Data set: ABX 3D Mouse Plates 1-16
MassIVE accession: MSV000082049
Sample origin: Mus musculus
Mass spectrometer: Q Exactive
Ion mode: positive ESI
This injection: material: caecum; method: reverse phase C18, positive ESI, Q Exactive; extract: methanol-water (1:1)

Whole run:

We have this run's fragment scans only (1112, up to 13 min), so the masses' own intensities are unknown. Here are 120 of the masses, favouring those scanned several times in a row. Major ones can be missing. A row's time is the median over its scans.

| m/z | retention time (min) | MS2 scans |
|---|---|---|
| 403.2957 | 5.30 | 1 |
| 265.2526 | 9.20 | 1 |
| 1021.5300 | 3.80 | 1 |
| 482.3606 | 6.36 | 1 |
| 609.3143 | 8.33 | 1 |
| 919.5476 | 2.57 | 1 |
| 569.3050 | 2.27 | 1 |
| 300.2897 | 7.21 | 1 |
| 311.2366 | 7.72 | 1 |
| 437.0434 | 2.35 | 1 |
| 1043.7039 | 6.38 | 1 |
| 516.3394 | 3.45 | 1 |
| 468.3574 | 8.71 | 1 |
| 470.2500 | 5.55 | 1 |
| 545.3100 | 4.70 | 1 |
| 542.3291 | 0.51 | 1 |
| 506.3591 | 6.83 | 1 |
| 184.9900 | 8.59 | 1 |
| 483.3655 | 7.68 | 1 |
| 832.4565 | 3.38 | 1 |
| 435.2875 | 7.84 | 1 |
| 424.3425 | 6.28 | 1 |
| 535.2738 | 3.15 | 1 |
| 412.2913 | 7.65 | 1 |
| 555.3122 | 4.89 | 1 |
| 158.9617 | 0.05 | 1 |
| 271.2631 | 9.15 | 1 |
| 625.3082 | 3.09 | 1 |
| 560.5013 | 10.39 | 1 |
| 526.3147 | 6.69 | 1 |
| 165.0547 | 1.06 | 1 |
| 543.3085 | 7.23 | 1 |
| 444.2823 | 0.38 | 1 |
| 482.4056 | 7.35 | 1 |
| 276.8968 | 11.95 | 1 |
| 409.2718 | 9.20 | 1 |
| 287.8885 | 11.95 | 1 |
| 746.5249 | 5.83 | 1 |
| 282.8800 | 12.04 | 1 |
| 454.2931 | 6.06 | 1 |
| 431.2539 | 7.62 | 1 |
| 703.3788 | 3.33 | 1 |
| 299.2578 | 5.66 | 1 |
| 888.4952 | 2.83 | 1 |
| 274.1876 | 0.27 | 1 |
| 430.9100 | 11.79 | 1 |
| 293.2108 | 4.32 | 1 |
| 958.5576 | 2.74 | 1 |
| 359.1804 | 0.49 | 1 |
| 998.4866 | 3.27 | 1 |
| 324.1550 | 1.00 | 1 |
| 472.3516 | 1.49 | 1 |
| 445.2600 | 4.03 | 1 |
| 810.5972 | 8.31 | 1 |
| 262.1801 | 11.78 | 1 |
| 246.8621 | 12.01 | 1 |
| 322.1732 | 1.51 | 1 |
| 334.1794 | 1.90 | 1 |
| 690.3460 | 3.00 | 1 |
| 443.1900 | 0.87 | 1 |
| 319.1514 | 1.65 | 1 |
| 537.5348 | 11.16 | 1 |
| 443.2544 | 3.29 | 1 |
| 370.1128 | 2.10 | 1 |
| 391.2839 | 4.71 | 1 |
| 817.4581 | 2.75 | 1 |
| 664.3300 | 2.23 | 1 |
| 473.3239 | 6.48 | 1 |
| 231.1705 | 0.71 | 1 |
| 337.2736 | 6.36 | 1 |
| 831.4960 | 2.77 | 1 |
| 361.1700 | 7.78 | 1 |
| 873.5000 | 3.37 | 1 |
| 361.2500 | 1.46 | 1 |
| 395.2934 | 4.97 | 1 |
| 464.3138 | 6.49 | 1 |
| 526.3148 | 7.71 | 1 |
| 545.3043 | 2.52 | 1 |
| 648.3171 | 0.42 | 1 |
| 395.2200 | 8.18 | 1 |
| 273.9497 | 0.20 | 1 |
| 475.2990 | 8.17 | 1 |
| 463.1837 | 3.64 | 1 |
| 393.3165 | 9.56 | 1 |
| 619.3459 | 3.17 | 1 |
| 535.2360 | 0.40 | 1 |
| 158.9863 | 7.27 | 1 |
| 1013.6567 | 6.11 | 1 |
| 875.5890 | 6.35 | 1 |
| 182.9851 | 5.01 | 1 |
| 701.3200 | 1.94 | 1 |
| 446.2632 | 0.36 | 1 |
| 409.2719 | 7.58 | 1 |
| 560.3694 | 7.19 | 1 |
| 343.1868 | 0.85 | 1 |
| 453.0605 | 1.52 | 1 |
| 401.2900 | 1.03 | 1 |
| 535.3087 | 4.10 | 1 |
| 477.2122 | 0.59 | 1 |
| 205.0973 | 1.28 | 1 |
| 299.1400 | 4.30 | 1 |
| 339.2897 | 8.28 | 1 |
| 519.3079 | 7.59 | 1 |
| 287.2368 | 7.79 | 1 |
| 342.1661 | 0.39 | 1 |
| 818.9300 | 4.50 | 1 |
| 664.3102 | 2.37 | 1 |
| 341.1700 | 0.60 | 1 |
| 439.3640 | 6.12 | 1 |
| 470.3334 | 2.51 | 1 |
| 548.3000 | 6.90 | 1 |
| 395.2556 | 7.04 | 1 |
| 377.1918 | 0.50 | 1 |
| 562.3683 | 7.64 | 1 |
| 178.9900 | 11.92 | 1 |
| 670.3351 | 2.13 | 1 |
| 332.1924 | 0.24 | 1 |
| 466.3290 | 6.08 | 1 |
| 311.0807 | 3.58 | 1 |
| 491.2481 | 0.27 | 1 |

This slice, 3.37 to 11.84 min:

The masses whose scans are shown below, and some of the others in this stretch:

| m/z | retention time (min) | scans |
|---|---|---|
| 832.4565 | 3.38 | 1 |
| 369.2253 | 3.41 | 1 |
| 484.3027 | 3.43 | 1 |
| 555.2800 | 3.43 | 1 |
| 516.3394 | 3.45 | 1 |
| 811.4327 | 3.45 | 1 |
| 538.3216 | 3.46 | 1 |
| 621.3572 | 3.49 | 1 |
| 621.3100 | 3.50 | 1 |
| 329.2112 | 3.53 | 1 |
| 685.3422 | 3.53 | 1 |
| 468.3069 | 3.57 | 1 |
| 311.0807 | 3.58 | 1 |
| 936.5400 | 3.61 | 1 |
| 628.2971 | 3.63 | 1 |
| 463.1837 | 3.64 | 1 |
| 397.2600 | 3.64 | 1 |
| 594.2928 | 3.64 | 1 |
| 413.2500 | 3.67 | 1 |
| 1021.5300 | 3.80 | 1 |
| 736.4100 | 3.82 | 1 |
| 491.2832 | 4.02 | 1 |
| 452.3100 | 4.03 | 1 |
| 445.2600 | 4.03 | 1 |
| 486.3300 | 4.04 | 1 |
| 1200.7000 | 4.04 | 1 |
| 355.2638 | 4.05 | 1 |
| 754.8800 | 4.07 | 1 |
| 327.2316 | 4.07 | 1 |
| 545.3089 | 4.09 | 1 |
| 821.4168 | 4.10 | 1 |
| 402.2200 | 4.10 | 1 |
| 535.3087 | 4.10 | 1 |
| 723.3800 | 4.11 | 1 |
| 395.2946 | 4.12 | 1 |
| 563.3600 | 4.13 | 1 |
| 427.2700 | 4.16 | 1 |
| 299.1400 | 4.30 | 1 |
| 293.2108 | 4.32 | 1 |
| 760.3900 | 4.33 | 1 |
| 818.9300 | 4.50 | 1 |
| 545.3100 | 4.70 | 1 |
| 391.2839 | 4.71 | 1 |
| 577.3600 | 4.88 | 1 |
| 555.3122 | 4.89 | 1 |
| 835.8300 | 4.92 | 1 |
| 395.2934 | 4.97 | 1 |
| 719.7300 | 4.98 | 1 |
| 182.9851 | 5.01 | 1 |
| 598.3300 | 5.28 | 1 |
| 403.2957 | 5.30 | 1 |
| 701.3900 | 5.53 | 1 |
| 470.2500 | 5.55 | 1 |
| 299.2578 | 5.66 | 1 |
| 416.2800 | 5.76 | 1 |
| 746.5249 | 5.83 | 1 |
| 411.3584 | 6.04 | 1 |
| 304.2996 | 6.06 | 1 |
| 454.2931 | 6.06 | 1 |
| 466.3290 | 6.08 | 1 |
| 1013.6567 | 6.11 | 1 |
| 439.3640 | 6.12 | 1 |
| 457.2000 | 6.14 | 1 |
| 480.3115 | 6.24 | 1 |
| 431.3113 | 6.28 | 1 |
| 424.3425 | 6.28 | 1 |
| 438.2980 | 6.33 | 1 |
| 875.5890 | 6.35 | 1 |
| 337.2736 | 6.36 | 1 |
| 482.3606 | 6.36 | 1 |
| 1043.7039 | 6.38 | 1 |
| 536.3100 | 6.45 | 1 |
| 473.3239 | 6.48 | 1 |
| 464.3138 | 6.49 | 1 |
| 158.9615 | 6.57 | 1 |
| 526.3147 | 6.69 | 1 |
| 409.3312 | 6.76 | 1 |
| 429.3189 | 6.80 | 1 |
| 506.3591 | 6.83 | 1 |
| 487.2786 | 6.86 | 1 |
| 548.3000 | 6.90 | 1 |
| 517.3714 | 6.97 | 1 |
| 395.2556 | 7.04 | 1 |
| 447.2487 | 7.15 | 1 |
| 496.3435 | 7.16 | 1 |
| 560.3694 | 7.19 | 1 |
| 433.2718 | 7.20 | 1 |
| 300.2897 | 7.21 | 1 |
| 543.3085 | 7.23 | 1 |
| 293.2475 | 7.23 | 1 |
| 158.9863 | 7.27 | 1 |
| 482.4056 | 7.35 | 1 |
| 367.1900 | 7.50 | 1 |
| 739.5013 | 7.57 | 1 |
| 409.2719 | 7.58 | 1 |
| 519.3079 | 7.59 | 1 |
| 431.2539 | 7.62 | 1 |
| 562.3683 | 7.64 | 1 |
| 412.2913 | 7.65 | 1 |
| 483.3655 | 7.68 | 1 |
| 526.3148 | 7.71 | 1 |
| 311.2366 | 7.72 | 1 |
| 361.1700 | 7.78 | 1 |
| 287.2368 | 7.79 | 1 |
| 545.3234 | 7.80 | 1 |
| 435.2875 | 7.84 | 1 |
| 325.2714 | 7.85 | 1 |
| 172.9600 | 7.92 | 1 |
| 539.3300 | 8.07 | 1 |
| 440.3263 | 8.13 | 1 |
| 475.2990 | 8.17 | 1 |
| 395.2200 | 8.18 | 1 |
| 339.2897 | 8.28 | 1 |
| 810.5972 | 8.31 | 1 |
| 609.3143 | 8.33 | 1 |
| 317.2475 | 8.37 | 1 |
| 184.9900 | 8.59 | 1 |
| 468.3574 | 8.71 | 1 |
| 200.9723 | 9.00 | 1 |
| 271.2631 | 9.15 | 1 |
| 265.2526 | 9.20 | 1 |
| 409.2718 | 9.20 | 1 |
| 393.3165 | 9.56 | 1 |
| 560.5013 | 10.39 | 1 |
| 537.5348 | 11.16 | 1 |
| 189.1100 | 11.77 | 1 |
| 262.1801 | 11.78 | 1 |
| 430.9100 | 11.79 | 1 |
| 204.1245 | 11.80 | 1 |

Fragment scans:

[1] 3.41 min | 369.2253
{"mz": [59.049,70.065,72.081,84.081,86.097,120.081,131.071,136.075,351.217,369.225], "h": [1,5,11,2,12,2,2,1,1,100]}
By mass alone: 131.071 C6H11O3+, 120.081 C8H10N+, 86.097 C5H12N+, 84.081 C5H10N+, 72.081 C4H10N+, 70.065 C4H8N+, 59.049 C3H7O+. No formula scored well. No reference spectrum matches.

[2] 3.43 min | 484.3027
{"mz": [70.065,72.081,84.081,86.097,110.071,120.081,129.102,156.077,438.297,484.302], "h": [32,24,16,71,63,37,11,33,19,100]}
C24H42N3O7+; most likely C24H41N3O7 as [M+H]+. No structure assigned. A better scan would help confirm this.
Peak assignments: m/z 70.065 C4H8N+; m/z 72.081 C4H10N+; m/z 84.081 C5H10N+; m/z 86.097 C5H12N+; m/z 110.071 C5H8N3+; m/z 120.081 C8H10N+; m/z 129.102 C6H13N2O+; m/z 156.077 C6H10N3O2+; m/z 438.297 C23H40N3O5+ loss of CH2O2; m/z 484.302 C24H42N3O7+ (precursor)

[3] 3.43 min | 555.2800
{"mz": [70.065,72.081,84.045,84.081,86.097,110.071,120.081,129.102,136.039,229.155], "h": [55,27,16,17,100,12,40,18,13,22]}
Tentative composition C29H39N4O7+. This spectrum alone may not be enough to confirm it.
Peak assignments: m/z 70.065 C4H8N+; m/z 72.081 C4H10N+; m/z 84.045 C4H6NO+; m/z 84.081 C5H10N+; m/z 86.097 C5H12N+; m/z 110.071 C5H8N3+; m/z 120.081 C8H10N+; m/z 129.102 C6H13N2O+; m/z 136.039 C7H6NO2+; m/z 229.155 C11H21N2O3+

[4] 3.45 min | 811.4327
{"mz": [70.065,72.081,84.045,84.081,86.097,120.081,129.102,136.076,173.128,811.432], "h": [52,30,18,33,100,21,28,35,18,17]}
C38H60N8NaO10+; most likely C38H60N8O10 as [M+Na]+. No structure assigned. Another ion of the same compound would help confirm this.
Peak assignments: m/z 70.065 C4H8N+; m/z 72.081 C4H10N+; m/z 84.045 C4H6NO+; m/z 84.081 C5H10N+; m/z 86.097 C5H12N+; m/z 120.081 C8H10N+; m/z 129.102 C6H13N2O+; m/z 136.076 C8H10NO+; m/z 173.128 C8H17N2O2+; m/z 811.432 C38H60N8NaO10+ (precursor)

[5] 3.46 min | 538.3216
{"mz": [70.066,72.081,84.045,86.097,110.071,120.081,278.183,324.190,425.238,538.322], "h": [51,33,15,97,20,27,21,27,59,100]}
C24H45N5NaO7+; most likely C24H45N5O7 as [M+Na]+. No structure assigned.
Peak assignments: m/z 70.066 C4H8N+; m/z 72.081 C4H10N+; m/z 84.045 C4H6NO+; m/z 86.097 C5H12N+; m/z 110.071 C5H8N3+; m/z 120.081 C8H10N+; m/z 324.190 C14H27N3NaO4+; m/z 425.238 C18H34N4NaO6+; m/z 538.322 C24H45N5NaO7+ (precursor)

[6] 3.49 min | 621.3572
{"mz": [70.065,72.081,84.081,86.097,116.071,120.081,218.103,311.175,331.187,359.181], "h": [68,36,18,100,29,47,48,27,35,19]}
By mass alone: 120.081 C8H10N+, 116.071 C5H10NO2+, 86.097 C5H12N+, 84.081 C5H10N+, 72.081 C4H10N+, 70.065 C4H8N+. Candidate ion formulas, none certain: C29H53N2O12+ 0.09. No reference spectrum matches.

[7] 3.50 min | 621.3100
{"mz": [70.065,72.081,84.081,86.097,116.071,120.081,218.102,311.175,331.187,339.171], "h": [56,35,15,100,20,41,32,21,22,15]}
By mass alone: 120.081 C8H10N+, 116.071 C5H10NO2+, 86.097 C5H12N+, 84.081 C5H10N+, 72.081 C4H10N+, 70.065 C4H8N+. No formula scored well. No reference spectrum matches.

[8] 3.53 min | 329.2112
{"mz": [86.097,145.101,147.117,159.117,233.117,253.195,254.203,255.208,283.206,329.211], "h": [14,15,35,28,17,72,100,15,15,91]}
Mass differences fit CH2O2 to 283.206. By mass alone: 159.117 C12H15+, 147.117 C11H15+, 145.101 C11H13+, 86.097 C5H12N+. No formula scored well. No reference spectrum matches.

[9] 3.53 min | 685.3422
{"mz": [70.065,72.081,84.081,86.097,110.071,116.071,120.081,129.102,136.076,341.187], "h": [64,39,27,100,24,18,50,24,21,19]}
By mass alone: 136.076 C8H10NO+, 129.102 C6H13N2O+, 120.081 C8H10N+, 116.071 C5H10NO2+, 110.071 C5H8N3+, 86.097 C5H12N+, 84.081 C5H10N+, 72.081 C4H10N+, 70.065 C4H8N+. No formula scored well. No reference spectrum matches.

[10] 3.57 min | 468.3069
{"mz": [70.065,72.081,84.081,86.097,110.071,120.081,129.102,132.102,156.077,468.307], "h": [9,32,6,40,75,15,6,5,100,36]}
Tentative composition C24H42N3O6+. A better scan would help confirm this.
Peak assignments: m/z 70.065 C4H8N+; m/z 72.081 C4H10N+; m/z 84.081 C5H10N+; m/z 86.097 C5H12N+; m/z 110.071 C5H8N3+; m/z 120.081 C8H10N+; m/z 129.102 C6H13N2O+; m/z 132.102 C6H14NO2+; m/z 156.077 C6H10N3O2+; m/z 468.307 C24H42N3O6+ (precursor)

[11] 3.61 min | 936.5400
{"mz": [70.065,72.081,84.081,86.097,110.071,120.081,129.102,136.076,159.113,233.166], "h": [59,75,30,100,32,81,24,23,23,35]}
By mass alone: 136.076 C8H10NO+, 129.102 C6H13N2O+, 120.081 C8H10N+, 110.071 C5H8N3+, 86.097 C5H12N+, 84.081 C5H10N+, 72.081 C4H10N+, 70.065 C4H8N+. No formula scored well. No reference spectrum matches.

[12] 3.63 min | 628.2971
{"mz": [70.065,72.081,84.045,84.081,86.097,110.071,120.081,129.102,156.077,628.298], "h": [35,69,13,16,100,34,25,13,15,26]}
By mass alone: 156.077 C6H10N3O2+, 129.102 C6H13N2O+, 120.081 C8H10N+, 110.071 C5H8N3+, 86.097 C5H12N+, 84.081 C5H10N+, 84.045 C4H6NO+, 72.081 C4H10N+, 70.065 C4H8N+. Candidate ion formulas, none certain: C31H42N5O9+ 0.08. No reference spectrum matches.

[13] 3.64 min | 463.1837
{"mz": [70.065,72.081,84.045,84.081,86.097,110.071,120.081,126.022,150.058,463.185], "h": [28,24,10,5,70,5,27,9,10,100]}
[M+Na]+ of C24H28N2O6; best candidate, uncertain: Diferuloyl putrescine, COc1cc(C=CC(=O)NCCCCNC(=O)C=Cc2ccc(O)c(OC)c2)ccc1O. Class: Cinnamic acids and derivatives.
Peak assignments: m/z 70.065 C4H8N+; m/z 72.081 C4H10N+; m/z 84.045 C4H6NO+; m/z 84.081 C5H10N+; m/z 86.097 C5H12N+; m/z 120.081 C8H10N+; m/z 463.185 C24H28N2NaO6+ (precursor)
Chance of each structure for C24H28N2O6 [M+Na]+: Diferuloyl putrescine, COc1cc(C=CC(=O)NCCCCNC(=O)C=Cc2ccc(O)c(OC)c2)ccc1O 0.65; COc1ccc(C=CC(=O)NCCCCNC(=O)C=Cc2ccc(OC)c(O)c2)cc1O 0.05; not listed 0.30

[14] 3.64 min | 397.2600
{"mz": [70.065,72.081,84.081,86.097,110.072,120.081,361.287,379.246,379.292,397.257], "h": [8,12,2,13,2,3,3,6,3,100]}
Candidate ion formulas, none certain: C23H33N4O2+ 0.82. The first would be C23H32N4O2 as [M+H]+. If C23H33N4O2+: assigned ions: 120.081 C8H10N+, 110.072 C5H8N3+, 86.097 C5H12N+, 84.081 C5H10N+, 72.081 C4H10N+, 70.065 C4H8N+. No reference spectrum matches.

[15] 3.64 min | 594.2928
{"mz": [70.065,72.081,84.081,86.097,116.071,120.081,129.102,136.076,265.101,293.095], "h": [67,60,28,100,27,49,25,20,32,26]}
Tentative composition C31H40N5O7+. A better scan would help confirm this.
Peak assignments: m/z 70.065 C4H8N+; m/z 72.081 C4H10N+; m/z 84.081 C5H10N+; m/z 86.097 C5H12N+; m/z 116.071 C5H10NO2+; m/z 120.081 C8H10N+; m/z 129.102 C6H13N2O+; m/z 136.076 C8H10NO+; m/z 265.101 C21H13+; m/z 293.095 C20H11N3+•
Chance of each structure for C31H39N5O7 [M+H]+: CC(C)CC(N)C(=O)NC(Cc1ccccc1)C(=O)NC(CCC(=O)O)C(=O)NC(Cc1c[nH]c2ccccc12)C(=O)O (in silico) 0.06; CCC(C)C(N)C(=O)NC(Cc1ccccc1)C(=O)NC(CCC(=O)O)C(=O)NC(Cc1c[nH]c2ccccc12)C(=O)O (in silico) 0.04; not listed 0.90

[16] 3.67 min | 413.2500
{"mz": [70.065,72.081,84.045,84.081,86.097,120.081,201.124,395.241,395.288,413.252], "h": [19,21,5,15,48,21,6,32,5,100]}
By mass alone: 120.081 C8H10N+, 86.097 C5H12N+, 84.081 C5H10N+, 84.045 C4H6NO+, 72.081 C4H10N+, 70.065 C4H8N+. No formula scored well. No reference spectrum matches.

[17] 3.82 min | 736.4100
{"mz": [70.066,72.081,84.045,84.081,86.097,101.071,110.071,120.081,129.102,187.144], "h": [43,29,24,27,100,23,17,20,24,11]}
By mass alone: 129.102 C6H13N2O+, 120.081 C8H10N+, 110.071 C5H8N3+, 101.071 C4H9N2O+, 86.097 C5H12N+, 84.081 C5H10N+, 84.045 C4H6NO+, 72.081 C4H10N+, 70.066 C4H8N+. No formula scored well. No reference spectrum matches.

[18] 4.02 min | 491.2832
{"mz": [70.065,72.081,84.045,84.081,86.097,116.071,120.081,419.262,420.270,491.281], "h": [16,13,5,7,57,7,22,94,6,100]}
By mass alone: 120.081 C8H10N+, 116.071 C5H10NO2+, 86.097 C5H12N+, 84.081 C5H10N+, 84.045 C4H6NO+, 72.081 C4H10N+, 70.065 C4H8N+. No formula scored well. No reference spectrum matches.

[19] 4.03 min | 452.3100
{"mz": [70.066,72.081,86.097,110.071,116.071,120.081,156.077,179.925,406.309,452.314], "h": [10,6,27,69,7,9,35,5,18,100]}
Tentative composition C24H42N3O5+.
Peak assignments: m/z 70.066 C4H8N+; m/z 72.081 C4H10N+; m/z 86.097 C5H12N+; m/z 110.071 C5H8N3+; m/z 116.071 C5H10NO2+; m/z 120.081 C8H10N+; m/z 156.077 C6H10N3O2+; m/z 406.309 C23H40N3O3+ loss of CH2O2; m/z 452.314 C24H42N3O5+ (precursor)
Chance of each structure for C24H41N3O5 [M+H]+: O=C(O)CCCCCCCCCCCCCCCCC(=O)NC(Cc1cnc[nH]1)C(=O)O (in silico) 0.21; not listed 0.79

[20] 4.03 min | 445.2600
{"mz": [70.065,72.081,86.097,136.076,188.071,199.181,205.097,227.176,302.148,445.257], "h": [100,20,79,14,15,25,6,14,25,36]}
Candidate ion formulas, none certain: C27H33N4O2+ 0.64. The first would be C27H32N4O2 as [M+H]+. If C27H33N4O2+: fragment formulas: 227.176 C12H23N2O2+, 205.097 C11H13N2O2+, 199.181 C11H23N2O+, 188.071 C11H10NO2+, 136.076 C8H10NO+, 86.097 C5H12N+, 72.081 C4H10N+, 70.065 C4H8N+. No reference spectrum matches.

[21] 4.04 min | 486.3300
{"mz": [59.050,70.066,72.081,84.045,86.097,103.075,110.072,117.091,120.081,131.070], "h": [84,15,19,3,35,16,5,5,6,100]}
By mass alone: 131.070 C6H11O3+, 120.081 C8H10N+, 103.075 C5H11O2+, 86.097 C5H12N+, 72.081 C4H10N+, 70.066 C4H8N+, 59.050 C3H7O+. Candidate ion formulas, none certain: C26H45N3NaO4+ 0.14. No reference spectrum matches.

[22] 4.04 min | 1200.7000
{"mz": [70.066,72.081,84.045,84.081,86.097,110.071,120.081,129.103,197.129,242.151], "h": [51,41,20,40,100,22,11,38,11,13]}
By mass alone: 129.103 C6H13N2O+, 120.081 C8H10N+, 110.071 C5H8N3+, 86.097 C5H12N+, 84.081 C5H10N+, 84.045 C4H6NO+, 72.081 C4H10N+, 70.066 C4H8N+. No formula scored well. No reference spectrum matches.

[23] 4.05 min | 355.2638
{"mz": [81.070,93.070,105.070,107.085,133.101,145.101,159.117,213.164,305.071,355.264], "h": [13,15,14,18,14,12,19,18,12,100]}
By mass alone: 159.117 C12H15+, 145.101 C11H13+, 133.101 C10H13+, 107.085 C8H11+, 105.070 C8H9+, 93.070 C7H9+, 81.070 C6H9+. No formula scored well. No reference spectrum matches.

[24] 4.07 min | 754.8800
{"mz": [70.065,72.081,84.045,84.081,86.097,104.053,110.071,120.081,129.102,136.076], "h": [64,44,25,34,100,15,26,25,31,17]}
By mass alone: 136.076 C8H10NO+, 129.102 C6H13N2O+, 120.081 C8H10N+, 110.071 C5H8N3+, 86.097 C5H12N+, 84.081 C5H10N+, 84.045 C4H6NO+, 72.081 C4H10N+, 70.065 C4H8N+. No formula scored well. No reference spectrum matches.

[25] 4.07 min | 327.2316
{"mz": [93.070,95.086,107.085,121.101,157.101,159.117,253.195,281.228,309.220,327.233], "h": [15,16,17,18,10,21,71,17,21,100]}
By mass alone: 159.117 C12H15+, 157.101 C12H13+, 121.101 C9H13+, 107.085 C8H11+, 95.086 C7H11+, 93.070 C7H9+. No formula scored well. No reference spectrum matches.

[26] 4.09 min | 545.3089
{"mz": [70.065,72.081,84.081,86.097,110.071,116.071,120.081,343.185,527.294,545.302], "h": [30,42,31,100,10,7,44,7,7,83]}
By mass alone: 120.081 C8H10N+, 116.071 C5H10NO2+, 110.071 C5H8N3+, 86.097 C5H12N+, 84.081 C5H10N+, 72.081 C4H10N+, 70.065 C4H8N+. Candidate ion formulas, none certain: C27H41N6O6+ 0.09. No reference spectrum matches.

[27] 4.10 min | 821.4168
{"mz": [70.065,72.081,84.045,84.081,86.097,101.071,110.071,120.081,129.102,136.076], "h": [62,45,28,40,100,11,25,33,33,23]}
By mass alone: 136.076 C8H10NO+, 129.102 C6H13N2O+, 120.081 C8H10N+, 110.071 C5H8N3+, 101.071 C4H9N2O+, 86.097 C5H12N+, 84.081 C5H10N+, 84.045 C4H6NO+, 72.081 C4H10N+, 70.065 C4H8N+. No formula scored well. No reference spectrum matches.

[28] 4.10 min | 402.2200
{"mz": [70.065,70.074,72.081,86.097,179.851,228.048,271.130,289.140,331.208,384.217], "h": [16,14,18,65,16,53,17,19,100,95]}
By mass alone: 86.097 C5H12N+, 72.081 C4H10N+, 70.065 C4H8N+. No formula scored well. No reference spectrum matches.

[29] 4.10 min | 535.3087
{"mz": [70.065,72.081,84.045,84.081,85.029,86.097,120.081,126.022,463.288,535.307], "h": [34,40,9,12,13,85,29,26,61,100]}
By mass alone: 120.081 C8H10N+, 86.097 C5H12N+, 85.029 C4H5O2+, 84.081 C5H10N+, 84.045 C4H6NO+, 72.081 C4H10N+, 70.065 C4H8N+. No formula scored well. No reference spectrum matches.

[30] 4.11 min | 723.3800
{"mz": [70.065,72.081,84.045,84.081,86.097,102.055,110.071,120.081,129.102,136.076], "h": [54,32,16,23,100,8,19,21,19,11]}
By mass alone: 136.076 C8H10NO+, 129.102 C6H13N2O+, 120.081 C8H10N+, 110.071 C5H8N3+, 102.055 C4H8NO2+, 86.097 C5H12N+, 84.081 C5H10N+, 84.045 C4H6NO+, 72.081 C4H10N+, 70.065 C4H8N+. Candidate ion formulas, none certain: C47H51N2O5+ 0.10. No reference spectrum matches.

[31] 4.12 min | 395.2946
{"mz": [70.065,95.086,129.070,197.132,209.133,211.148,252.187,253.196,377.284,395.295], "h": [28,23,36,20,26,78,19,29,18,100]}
Mass differences fit H2O to 377.284. By mass alone: 129.070 C10H9+, 95.086 C7H11+, 70.065 C4H8N+. No formula scored well. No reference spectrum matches.

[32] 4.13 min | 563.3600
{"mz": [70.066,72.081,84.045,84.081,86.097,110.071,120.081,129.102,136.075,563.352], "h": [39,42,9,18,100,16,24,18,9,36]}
By mass alone: 129.102 C6H13N2O+, 120.081 C8H10N+, 110.071 C5H8N3+, 86.097 C5H12N+, 84.081 C5H10N+, 84.045 C4H6NO+, 72.081 C4H10N+, 70.066 C4H8N+. No formula scored well. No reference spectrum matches.

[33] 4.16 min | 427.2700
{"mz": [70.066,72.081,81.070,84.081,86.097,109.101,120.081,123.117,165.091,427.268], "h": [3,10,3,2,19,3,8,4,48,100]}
Candidate ion formulas, none certain: C24H35N4O3+ 0.54. The first would be C24H34N4O3 as [M+H]+. If C24H35N4O3+: assigned ions: 165.091 C10H13O2+, 123.117 C9H15+, 120.081 C8H10N+, 109.101 C8H13+, 86.097 C5H12N+, 84.081 C5H10N+, 81.070 C6H9+, 72.081 C4H10N+, 70.066 C4H8N+. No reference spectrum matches.

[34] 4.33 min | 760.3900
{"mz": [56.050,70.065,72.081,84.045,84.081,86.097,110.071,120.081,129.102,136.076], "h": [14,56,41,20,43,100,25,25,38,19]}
By mass alone: 136.076 C8H10NO+, 129.102 C6H13N2O+, 120.081 C8H10N+, 110.071 C5H8N3+, 86.097 C5H12N+, 84.081 C5H10N+, 84.045 C4H6NO+, 72.081 C4H10N+, 70.065 C4H8N+, 56.050 C3H6N+. No formula scored well. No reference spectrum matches.

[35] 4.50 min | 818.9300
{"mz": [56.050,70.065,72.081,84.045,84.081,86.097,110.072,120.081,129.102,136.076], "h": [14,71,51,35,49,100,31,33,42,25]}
By mass alone: 136.076 C8H10NO+, 129.102 C6H13N2O+, 120.081 C8H10N+, 110.072 C5H8N3+, 86.097 C5H12N+, 84.081 C5H10N+, 84.045 C4H6NO+, 72.081 C4H10N+, 70.065 C4H8N+, 56.050 C3H6N+. No formula scored well. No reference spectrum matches.

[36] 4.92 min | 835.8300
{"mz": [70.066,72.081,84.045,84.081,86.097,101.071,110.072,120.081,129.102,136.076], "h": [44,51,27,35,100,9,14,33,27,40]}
By mass alone: 136.076 C8H10NO+, 129.102 C6H13N2O+, 120.081 C8H10N+, 110.072 C5H8N3+, 101.071 C4H9N2O+, 86.097 C5H12N+, 84.081 C5H10N+, 84.045 C4H6NO+, 72.081 C4H10N+, 70.066 C4H8N+. No formula scored well. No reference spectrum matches.

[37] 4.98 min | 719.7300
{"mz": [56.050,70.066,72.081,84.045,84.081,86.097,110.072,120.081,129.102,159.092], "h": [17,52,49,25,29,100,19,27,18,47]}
By mass alone: 159.092 C10H11N2+, 129.102 C6H13N2O+, 120.081 C8H10N+, 110.072 C5H8N3+, 86.097 C5H12N+, 84.081 C5H10N+, 84.045 C4H6NO+, 72.081 C4H10N+, 70.066 C4H8N+, 56.050 C3H6N+. No formula scored well. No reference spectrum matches.

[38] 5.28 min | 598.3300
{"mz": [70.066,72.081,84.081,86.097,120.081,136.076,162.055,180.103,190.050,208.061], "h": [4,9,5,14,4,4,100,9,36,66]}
By mass alone: 86.097 C5H12N+, 72.081 C4H10N+. No formula scored well. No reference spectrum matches.

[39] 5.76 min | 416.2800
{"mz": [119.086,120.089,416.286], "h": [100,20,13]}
The ion is C25H38NO4+.
Peak assignments: m/z 119.086 C9H11+

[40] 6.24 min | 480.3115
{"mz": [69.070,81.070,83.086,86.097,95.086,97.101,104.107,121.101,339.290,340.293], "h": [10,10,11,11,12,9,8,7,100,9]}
C23H47NO7P+; most likely C23H46NO7P as [M+H]+. No structure assigned.
Peak assignments: m/z 69.070 C5H9+; m/z 81.070 C6H9+; m/z 83.086 C6H11+; m/z 86.097 C5H12N+; m/z 95.086 C7H11+; m/z 97.101 C7H13+; m/z 104.107 C5H14NO+; m/z 121.101 C9H13+; m/z 339.290 C21H39O3+

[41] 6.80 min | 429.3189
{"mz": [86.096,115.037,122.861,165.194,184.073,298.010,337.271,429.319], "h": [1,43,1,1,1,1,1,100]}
C22H46NaO6+; most likely C22H46O6 as [M+Na]+. No structure assigned.
Peak assignments: m/z 115.037 C3H8NaO3+; m/z 429.319 C22H46NaO6+ (precursor)

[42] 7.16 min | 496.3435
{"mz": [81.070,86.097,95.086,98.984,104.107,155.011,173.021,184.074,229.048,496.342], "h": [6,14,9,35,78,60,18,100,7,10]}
By mass alone: 104.107 C5H14NO+, 95.086 C7H11+, 86.097 C5H12N+, 81.070 C6H9+. Candidate ion formulas, none certain: C26H51NNaO4S+ 0.21. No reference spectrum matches.

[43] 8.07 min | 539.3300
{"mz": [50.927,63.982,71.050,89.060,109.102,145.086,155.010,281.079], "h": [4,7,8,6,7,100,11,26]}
By mass alone: 145.086 C7H13O3+, 109.102 C8H13+, 89.060 C4H9O2+, 71.050 C4H7O+. Candidate ion formulas, none certain: C26H48N2NaO8+ 0.15. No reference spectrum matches.

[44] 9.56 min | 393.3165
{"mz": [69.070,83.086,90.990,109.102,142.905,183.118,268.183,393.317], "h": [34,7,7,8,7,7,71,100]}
The ion is C28H41O+.
Peak assignments: m/z 69.070 C5H9+; m/z 83.086 C6H11+; m/z 109.102 C8H13+; m/z 268.183 C19H24O+•; m/z 393.317 C28H41O+ (precursor)
Chance of each structure for C28H40O [M+H]+: CC(C)C(C)C=CC(C)C1CC=C2C3=C(CCC21C)C1(C)CCC(=O)C=C1CC3 (in silico) 0.10; not listed 0.90

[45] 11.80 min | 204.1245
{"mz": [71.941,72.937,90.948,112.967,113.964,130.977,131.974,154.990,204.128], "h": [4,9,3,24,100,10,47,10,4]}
Tentative composition C10H14N5+. Another ion of the same compound would help confirm this. Much of the strong signal is not assigned to this ion.

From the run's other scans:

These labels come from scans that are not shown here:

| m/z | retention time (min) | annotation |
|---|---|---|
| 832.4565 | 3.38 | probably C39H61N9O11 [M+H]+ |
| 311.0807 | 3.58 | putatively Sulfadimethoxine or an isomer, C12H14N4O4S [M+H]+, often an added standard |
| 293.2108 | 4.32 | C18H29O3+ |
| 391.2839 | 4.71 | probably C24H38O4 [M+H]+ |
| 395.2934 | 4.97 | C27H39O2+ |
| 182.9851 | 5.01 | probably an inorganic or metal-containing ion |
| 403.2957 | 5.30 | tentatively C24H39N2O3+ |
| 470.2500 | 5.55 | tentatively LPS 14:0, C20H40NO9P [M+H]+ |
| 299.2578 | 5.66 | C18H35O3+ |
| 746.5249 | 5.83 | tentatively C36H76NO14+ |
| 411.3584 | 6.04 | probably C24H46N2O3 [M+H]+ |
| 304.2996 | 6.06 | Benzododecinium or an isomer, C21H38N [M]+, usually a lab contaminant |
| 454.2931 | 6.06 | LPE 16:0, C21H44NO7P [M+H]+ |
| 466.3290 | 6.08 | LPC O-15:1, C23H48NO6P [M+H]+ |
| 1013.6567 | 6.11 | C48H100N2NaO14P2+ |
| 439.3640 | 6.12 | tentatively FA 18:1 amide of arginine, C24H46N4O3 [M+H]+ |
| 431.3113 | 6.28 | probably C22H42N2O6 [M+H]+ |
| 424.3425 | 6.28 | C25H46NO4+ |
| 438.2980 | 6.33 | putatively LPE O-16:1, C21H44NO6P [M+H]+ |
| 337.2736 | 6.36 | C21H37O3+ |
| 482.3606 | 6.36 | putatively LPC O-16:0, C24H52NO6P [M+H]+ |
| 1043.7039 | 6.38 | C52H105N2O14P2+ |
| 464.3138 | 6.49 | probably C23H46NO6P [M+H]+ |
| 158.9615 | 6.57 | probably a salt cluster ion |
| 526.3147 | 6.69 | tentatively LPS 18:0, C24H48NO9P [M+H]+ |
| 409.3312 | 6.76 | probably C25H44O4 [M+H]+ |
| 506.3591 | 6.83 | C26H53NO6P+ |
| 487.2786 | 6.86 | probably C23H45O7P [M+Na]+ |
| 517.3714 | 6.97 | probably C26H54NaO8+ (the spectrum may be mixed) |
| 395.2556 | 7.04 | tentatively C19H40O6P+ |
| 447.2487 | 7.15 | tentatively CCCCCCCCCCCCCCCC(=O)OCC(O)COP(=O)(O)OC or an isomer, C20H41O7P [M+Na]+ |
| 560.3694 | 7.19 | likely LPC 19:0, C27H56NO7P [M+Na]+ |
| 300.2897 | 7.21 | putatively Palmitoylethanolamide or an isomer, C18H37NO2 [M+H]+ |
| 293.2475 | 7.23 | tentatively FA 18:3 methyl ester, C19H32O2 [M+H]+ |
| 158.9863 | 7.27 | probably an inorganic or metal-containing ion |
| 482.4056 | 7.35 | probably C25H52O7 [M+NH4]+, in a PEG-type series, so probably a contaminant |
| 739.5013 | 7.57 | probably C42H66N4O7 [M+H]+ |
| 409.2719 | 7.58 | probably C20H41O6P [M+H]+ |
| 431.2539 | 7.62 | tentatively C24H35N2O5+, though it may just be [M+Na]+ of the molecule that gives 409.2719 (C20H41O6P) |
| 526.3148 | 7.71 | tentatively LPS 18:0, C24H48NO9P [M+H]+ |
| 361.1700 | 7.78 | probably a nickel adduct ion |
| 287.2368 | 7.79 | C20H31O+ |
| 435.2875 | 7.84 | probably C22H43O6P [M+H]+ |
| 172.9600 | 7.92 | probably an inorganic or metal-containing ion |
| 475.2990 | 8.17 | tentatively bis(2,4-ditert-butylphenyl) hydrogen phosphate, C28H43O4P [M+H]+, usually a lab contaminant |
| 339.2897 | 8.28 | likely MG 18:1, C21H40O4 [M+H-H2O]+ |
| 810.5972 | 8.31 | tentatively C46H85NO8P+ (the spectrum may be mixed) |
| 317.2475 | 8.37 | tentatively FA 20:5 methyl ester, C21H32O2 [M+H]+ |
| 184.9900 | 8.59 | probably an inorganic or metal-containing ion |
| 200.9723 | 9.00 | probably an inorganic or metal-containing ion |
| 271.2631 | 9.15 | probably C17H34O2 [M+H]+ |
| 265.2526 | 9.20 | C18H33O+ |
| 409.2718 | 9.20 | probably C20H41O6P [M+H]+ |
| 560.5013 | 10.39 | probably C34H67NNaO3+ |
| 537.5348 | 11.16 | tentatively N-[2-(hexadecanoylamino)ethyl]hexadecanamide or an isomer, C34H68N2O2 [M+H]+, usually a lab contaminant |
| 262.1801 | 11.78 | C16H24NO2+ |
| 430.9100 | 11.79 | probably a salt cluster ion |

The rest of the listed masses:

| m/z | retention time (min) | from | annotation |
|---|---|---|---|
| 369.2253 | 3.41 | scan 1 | no label |
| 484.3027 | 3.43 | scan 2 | probably C24H41N3O7 [M+H]+ |
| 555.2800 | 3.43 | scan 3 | tentatively C29H39N4O7+ |
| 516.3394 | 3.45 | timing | probably [M+H]+ of the molecule that gives 538.3216 (C24H45N5O7) |
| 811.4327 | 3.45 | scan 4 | probably C38H60N8O10 [M+Na]+ |
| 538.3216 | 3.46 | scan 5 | probably C24H45N5O7 [M+Na]+ |
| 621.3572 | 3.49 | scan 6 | no label |
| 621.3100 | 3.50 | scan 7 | no label |
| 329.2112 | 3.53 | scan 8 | no label |
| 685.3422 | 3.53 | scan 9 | no label |
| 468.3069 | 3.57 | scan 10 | tentatively C24H42N3O6+ |
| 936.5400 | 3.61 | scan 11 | no label |
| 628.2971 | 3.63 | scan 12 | no label |
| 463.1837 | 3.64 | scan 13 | tentatively Diferuloyl putrescine, C24H28N2O6 [M+Na]+ |
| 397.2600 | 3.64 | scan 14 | no label |
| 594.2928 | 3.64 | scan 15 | tentatively C31H40N5O7+ |
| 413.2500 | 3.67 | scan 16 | no label |
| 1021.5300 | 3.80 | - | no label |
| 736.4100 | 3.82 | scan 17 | no label |
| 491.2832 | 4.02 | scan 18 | no label |
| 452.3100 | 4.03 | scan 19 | tentatively C24H42N3O5+ |
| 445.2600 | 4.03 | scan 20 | no label |
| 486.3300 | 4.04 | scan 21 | no label |
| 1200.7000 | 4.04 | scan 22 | no label |
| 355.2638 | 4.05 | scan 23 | no label |
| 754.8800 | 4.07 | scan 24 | no label |
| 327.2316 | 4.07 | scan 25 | no label |
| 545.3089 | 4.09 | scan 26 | no label |
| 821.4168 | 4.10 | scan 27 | no label |
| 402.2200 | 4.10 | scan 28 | no label |
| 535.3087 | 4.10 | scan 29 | no label |
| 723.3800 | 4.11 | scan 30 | no label |
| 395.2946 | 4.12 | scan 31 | no label |
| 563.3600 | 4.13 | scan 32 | no label |
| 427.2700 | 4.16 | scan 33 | no label |
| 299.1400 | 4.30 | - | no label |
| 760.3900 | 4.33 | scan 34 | no label |
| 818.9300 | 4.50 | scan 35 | no label |
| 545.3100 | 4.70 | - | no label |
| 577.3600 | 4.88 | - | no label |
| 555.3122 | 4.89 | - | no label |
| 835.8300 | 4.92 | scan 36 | no label |
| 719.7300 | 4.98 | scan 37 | no label |
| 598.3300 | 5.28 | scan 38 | no label |
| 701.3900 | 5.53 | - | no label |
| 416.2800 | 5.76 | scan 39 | C25H38NO4+ |
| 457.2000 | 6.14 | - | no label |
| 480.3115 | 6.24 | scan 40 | probably C23H46NO7P [M+H]+ |
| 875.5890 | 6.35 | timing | probably [2M+H]+ of the molecule that gives 438.2980 (putatively LPE O-16:1) |
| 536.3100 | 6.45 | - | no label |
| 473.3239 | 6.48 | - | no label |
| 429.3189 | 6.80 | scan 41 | probably C22H46O6 [M+Na]+ |
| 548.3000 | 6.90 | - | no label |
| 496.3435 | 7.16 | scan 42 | no label |
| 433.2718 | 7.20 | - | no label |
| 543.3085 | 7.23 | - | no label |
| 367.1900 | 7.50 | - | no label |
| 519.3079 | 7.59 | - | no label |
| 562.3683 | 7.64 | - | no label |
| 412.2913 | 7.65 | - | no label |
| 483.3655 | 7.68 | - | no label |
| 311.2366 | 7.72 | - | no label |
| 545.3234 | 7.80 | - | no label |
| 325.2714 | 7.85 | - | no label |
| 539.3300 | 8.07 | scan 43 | no label |
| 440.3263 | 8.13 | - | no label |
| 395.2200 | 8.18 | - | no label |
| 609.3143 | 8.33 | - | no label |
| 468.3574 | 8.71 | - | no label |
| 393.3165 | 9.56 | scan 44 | C28H41O+ |
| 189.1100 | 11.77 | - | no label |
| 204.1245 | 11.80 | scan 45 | tentatively C10H14N5+ (the spectrum may be mixed) |

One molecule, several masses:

- At 3.46 min, 2 masses probably come from one molecule, C24H45N5O7: 538.3216 [M+Na]+ and 516.3394 [M+H]+.
- At 6.33 min, 2 masses probably come from one molecule, putatively LPE O-16:1 (C21H44NO6P): 438.2980 [M+H]+ and 875.5890 [2M+H]+.